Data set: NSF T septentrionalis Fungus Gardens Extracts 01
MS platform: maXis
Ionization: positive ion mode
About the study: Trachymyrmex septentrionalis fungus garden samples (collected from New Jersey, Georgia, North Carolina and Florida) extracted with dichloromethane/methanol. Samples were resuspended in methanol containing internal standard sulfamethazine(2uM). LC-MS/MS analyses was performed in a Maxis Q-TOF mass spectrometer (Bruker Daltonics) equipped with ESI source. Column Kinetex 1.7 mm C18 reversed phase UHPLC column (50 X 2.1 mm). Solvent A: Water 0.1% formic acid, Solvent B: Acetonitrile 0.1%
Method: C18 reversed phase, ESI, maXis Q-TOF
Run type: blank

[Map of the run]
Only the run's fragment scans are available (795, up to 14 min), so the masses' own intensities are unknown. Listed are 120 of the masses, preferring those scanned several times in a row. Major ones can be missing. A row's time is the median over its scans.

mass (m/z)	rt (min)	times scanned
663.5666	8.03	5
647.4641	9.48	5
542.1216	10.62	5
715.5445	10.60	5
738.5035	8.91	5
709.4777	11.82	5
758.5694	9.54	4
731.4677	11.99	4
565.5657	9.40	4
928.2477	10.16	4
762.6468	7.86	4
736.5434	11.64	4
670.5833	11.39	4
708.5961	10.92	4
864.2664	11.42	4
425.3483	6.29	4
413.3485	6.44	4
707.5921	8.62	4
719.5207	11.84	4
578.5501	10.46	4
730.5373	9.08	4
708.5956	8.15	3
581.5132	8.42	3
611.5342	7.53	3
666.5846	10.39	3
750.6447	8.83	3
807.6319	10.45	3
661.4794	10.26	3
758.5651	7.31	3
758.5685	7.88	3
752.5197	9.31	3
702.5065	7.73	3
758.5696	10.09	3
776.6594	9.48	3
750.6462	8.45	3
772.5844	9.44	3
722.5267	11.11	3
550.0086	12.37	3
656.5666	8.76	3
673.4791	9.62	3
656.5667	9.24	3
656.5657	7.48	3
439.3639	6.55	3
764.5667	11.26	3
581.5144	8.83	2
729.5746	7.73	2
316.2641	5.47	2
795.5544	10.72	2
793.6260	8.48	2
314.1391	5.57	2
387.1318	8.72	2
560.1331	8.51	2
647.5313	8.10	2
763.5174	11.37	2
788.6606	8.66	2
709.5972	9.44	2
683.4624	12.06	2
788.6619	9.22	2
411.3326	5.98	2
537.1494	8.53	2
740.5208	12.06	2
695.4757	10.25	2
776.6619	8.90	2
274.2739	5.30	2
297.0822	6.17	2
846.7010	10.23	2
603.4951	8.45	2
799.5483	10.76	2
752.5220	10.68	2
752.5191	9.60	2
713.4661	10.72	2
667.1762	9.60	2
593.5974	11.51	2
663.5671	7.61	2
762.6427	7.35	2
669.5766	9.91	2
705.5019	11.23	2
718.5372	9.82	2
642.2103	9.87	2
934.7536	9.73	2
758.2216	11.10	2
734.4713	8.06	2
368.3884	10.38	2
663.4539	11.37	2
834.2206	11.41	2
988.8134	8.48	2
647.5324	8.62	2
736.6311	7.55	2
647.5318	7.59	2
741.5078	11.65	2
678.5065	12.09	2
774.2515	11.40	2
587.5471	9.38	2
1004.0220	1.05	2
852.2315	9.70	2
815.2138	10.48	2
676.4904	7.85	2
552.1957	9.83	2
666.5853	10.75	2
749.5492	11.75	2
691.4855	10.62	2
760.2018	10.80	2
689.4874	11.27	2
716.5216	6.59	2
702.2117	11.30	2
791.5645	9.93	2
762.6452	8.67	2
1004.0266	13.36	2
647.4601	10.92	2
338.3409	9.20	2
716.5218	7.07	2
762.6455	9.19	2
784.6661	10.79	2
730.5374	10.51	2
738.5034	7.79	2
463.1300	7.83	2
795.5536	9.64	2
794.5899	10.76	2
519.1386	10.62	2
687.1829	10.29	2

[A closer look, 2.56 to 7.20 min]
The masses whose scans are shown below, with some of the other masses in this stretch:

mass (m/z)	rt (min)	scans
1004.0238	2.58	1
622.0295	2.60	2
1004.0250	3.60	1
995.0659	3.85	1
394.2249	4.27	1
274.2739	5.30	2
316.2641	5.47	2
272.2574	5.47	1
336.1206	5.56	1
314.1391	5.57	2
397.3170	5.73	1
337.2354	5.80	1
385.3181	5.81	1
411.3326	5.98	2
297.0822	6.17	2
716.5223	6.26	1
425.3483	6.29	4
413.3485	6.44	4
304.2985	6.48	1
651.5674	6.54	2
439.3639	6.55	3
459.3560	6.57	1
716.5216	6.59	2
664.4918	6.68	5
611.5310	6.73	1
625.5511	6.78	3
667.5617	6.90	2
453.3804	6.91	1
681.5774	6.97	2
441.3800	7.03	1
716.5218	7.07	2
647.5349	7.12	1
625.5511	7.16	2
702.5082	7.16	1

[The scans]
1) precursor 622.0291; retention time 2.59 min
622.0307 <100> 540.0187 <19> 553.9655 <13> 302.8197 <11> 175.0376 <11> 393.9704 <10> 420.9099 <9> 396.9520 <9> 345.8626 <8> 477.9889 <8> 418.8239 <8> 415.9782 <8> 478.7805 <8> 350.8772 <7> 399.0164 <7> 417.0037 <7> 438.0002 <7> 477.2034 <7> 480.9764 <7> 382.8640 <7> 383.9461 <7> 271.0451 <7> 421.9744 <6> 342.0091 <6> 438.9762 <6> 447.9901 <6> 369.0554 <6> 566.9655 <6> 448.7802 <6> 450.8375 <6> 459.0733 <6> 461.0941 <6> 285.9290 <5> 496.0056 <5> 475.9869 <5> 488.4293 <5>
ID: Neutral losses: C5H8 to 553.9655. No confident formula. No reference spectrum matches.

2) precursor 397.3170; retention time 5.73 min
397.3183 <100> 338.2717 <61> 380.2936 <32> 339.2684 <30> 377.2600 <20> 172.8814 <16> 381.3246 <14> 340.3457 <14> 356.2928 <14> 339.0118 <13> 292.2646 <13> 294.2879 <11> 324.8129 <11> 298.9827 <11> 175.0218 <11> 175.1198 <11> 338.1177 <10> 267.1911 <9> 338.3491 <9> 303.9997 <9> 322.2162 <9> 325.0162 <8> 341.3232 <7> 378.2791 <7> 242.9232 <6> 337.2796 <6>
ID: Ion formula C21H41N4O3+; adduct and structure open. A better scan would help confirm this.

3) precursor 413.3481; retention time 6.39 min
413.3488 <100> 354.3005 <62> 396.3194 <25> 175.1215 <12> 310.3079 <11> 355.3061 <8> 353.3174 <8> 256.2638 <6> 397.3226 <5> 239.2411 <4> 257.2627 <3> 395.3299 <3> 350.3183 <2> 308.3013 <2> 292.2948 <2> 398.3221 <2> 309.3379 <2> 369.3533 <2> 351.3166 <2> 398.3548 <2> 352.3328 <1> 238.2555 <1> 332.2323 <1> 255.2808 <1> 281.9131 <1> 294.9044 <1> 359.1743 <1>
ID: Likely formula C22H44N4O3 ([M+H]+, ion C22H45N4O3+). (p = 0.94). Likely class: Carboxylic acids and derivatives.
Candidates for C22H44N4O3 [M+H]+, with the chance of each:
  C16:0 N-Acyl Arginine, CCCCCCCCCCCCCCCC(=O)NC(CCCN=C(N)N)C(=O)O (0.11)
  other (0.89)

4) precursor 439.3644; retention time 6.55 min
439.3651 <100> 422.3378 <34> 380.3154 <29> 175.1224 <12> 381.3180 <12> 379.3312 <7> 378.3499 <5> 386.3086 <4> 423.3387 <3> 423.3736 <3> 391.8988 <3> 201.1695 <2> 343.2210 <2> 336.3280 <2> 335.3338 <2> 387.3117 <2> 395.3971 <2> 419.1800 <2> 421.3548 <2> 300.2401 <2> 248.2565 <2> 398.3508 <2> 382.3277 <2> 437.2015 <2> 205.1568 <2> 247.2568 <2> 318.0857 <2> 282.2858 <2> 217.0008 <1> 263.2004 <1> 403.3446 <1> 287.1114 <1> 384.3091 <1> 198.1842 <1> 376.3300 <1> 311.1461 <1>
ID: Neutral losses: NH3 to 422.3378. Best ion formula, uncertain: C24H47N4O3+. A better scan would help confirm this. (p = 0.78)

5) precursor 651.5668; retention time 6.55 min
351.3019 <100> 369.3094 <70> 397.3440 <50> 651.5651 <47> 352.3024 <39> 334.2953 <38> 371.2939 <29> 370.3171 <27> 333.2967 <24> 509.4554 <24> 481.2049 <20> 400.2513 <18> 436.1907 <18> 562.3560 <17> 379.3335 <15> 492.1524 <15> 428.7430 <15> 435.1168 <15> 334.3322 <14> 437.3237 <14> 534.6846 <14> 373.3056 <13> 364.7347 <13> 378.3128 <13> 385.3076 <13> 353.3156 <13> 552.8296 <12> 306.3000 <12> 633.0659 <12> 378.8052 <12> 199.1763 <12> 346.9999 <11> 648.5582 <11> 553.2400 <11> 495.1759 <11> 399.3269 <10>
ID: Formula candidates: C39H75N2O5+ 0.22. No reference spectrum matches.

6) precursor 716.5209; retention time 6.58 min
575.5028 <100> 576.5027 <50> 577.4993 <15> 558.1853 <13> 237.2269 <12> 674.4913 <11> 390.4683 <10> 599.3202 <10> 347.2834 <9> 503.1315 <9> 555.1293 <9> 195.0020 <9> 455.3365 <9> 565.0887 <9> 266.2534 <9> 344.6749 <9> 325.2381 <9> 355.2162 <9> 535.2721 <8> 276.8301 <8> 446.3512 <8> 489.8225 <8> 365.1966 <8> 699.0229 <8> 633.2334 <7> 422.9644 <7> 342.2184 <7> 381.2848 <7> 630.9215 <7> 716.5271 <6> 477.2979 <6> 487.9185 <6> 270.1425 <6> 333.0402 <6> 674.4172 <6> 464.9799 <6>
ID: Assigned product ions: 575.5028 C37H67O4+, 477.2979 C24H46O7P+, 342.2184 C18H33NO3P+, 325.2381 C19H33O4+. phosphatidylethanolamine; PE 34:2; C39H74NO8P; [M+H]+.

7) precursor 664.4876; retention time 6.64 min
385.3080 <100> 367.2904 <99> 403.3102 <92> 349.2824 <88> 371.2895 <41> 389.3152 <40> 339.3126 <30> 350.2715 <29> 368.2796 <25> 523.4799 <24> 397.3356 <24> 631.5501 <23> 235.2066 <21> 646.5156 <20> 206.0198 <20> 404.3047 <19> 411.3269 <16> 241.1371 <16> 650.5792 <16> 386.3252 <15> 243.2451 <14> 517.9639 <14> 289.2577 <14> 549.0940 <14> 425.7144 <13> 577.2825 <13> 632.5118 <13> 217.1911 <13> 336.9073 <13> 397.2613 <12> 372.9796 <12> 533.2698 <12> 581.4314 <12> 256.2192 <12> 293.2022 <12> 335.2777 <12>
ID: Best ion formula, uncertain: C35H71NO8P+. A better scan would help confirm this.

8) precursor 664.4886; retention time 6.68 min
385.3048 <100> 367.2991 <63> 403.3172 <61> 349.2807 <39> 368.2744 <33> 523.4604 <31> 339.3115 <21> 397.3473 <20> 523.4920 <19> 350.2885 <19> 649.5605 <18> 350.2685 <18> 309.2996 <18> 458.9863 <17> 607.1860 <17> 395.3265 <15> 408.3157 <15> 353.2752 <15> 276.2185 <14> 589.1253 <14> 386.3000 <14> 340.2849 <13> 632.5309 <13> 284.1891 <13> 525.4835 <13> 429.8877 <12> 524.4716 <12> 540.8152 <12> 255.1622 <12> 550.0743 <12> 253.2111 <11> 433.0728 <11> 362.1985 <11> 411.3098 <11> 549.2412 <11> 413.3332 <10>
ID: Best ion formula, uncertain: C35H71NO8P+. A better scan would help confirm this.

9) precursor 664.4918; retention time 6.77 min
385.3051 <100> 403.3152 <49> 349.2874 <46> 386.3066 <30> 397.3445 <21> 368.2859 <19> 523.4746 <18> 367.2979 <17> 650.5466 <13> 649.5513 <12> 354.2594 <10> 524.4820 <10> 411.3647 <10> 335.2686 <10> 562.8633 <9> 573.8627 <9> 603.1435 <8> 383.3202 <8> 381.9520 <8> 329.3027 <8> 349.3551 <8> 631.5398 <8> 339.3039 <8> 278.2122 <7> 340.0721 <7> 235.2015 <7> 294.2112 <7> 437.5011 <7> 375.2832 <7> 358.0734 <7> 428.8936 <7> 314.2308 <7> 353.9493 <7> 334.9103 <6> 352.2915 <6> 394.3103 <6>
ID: Neutral losses: C2H8NO4P to 523.4746. Best ion formula, uncertain: C35H71NO8P+. A better scan would help confirm this.

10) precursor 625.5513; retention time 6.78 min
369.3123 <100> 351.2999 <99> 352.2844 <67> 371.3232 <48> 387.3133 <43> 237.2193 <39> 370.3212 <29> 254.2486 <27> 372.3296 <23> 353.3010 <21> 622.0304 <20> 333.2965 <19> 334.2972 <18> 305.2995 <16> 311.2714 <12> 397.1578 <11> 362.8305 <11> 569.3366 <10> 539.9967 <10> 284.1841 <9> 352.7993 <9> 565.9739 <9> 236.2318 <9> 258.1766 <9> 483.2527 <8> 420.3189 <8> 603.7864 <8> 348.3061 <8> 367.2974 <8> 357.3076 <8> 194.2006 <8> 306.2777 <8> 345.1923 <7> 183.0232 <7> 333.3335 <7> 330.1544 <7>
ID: Best ion formula, uncertain: C37H73N2O5+. (p = 0.81).
Candidates for C37H72N2O5 [M+H]+, with the chance of each:
  CCCCCCCCCCCCCCCC(=O)OC(CCCCCCCC)CCCCCCC(=O)NC(CCCN)C(=O)O (0.10)
  CCCCCCCCCCCCCCCC(=O)OC(CCCCCCCCCCCCC)CC(=O)NC(CCCN)C(=O)O (0.09)
  other (0.81)

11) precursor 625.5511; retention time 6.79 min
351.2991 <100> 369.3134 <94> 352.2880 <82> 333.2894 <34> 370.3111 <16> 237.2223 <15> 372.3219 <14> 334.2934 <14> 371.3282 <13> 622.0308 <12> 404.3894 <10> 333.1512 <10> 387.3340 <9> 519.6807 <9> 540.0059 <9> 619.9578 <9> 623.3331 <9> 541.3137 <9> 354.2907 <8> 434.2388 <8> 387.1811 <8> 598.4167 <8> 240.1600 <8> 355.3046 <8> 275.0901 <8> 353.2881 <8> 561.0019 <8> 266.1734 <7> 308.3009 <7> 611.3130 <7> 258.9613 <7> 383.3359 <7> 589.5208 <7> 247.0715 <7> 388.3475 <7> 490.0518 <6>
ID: Assigned product ions: 351.2991 C21H39N2O2+, 333.2894 C21H37N2O+. Best ion formula, uncertain: C37H73N2O5+.

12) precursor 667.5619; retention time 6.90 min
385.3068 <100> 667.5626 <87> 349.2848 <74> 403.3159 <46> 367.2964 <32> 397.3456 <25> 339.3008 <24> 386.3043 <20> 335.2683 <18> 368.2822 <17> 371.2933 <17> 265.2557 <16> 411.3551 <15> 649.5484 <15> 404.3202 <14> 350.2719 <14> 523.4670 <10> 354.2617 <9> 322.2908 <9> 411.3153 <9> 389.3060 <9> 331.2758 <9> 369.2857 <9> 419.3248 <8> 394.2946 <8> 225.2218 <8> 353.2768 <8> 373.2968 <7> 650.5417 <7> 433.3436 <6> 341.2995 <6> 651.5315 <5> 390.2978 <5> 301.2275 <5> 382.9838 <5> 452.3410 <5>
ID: Fragments: 403.3159 C21H43N2O5+, 385.3068 C21H41N2O4+, 349.2848 C21H37N2O2+. Likely formula C39H74N2O6 ([M+H]+, ion C39H75N2O6+). (p = 0.82)

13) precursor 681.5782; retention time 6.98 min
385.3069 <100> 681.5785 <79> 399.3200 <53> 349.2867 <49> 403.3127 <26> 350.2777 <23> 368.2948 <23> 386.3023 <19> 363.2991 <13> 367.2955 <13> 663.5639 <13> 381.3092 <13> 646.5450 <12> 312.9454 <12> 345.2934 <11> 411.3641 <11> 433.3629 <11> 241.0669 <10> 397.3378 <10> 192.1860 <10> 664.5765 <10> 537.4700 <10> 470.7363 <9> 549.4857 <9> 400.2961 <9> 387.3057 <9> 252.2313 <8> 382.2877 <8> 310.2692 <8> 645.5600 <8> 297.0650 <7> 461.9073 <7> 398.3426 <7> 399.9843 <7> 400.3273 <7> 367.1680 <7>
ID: Best ion formula, uncertain: C40H77N2O6+. A better scan would help confirm this. (p = 0.73).
Candidates for C40H76N2O6 [M+H]+, with the chance of each:
  CCCCCCCCCCCCCC(CC(=O)NC(CCCN)C(=O)O)OC(=O)CC(O)CCCCCCCC1CC1CCCCCC (0.28)
  CCCCCCCCCCCCCC(CC(=O)NC(CCCN)C(=O)O)OC(=O)C(O)CCCCCCCCC1CC1CCCCCC (0.12)
  other (0.60)

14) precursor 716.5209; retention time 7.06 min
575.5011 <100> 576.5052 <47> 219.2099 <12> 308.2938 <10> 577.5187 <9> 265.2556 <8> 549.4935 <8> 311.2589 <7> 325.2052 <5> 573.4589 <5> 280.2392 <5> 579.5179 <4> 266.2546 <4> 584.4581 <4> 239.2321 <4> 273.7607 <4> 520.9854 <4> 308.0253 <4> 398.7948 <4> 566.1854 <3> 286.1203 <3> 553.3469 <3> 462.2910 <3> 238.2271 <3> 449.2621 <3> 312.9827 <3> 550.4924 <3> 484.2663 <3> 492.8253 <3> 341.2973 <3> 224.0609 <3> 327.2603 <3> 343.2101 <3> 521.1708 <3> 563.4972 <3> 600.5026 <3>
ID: Level 3: PE 34:2 | C39H74NO8P | [M+H]+. Sum composition; the individual chains are not resolved.

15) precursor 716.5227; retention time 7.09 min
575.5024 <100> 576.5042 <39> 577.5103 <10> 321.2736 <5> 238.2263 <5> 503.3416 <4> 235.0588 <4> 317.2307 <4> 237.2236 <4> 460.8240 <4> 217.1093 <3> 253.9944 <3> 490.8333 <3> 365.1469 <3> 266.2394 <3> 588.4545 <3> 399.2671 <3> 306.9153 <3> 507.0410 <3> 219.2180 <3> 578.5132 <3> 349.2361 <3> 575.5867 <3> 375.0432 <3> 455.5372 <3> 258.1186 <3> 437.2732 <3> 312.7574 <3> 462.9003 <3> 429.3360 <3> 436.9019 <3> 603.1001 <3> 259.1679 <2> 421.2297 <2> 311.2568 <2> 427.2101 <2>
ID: phosphatidylethanolamine; PE 34:2; C39H74NO8P; [M+H]+.

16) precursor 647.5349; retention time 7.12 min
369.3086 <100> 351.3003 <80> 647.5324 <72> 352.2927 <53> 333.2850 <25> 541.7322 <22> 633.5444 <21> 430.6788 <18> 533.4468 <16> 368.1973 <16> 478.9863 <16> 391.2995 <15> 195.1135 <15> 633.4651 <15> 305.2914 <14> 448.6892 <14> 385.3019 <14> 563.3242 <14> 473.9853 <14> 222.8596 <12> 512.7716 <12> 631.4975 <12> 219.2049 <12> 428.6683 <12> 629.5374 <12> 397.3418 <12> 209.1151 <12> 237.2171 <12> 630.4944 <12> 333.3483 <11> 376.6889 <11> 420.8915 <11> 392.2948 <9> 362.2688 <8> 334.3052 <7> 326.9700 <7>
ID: Best ion formula, uncertain: C39H71N2O5+.

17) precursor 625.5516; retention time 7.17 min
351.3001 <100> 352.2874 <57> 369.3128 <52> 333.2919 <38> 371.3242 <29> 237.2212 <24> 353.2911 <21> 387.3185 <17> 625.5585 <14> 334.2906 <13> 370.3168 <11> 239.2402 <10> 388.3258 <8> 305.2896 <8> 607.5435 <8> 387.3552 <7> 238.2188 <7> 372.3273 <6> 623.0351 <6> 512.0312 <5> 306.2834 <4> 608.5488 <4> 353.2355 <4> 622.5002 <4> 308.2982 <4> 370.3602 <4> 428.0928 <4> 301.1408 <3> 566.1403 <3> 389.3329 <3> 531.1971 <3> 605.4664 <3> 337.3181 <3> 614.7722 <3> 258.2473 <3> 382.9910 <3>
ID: Best ion formula, uncertain: C37H73N2O5+. A better scan would help confirm this.

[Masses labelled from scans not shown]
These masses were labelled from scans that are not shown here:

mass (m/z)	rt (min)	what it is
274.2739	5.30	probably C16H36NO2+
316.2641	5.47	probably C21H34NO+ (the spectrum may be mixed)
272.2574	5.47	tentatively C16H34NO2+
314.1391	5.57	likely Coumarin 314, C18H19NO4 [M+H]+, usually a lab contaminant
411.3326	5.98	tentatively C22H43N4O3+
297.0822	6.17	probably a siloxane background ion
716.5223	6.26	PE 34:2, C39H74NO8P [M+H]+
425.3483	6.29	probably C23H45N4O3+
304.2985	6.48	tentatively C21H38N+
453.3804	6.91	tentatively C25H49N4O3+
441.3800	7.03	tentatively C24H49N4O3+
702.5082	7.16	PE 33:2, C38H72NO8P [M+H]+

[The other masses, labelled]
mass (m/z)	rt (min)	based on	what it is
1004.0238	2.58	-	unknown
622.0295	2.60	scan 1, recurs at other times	unknown (perhaps background, or a peak's tail)
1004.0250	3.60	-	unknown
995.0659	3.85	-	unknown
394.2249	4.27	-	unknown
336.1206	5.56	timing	probably [M+Na]+ of the molecule that gives 314.1391 (likely Coumarin 314), usually a lab contaminant
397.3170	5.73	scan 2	probably C21H41N4O3+
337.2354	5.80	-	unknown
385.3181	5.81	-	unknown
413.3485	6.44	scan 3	probably C22H44N4O3 [M+H]+
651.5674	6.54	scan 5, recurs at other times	unknown (perhaps background, or a peak's tail)
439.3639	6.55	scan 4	tentatively C24H47N4O3+
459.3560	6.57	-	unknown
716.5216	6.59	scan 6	PE 34:2, C39H74NO8P [M+H]+
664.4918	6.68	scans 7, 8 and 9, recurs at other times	tentatively C35H71NO8P+ (perhaps background, or a peak's tail)
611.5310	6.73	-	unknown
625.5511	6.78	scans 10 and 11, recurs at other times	tentatively C37H73N2O5+ (perhaps background, or a peak's tail)
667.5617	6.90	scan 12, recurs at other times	probably C39H74N2O6 [M+H]+ (perhaps background, or a peak's tail)
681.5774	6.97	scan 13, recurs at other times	tentatively C40H77N2O6+ (perhaps background, or a peak's tail)
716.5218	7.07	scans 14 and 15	PE 34:2, C39H74NO8P [M+H]+
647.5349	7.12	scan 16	tentatively C39H71N2O5+
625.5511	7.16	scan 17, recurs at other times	tentatively C37H73N2O5+ (perhaps background, or a peak's tail)

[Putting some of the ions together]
- At 5.57 min, 2 masses probably come from one molecule, likely Coumarin 314 (C18H19NO4), usually a lab contaminant: 314.1391 [M+H]+ and 336.1206 [M+Na]+.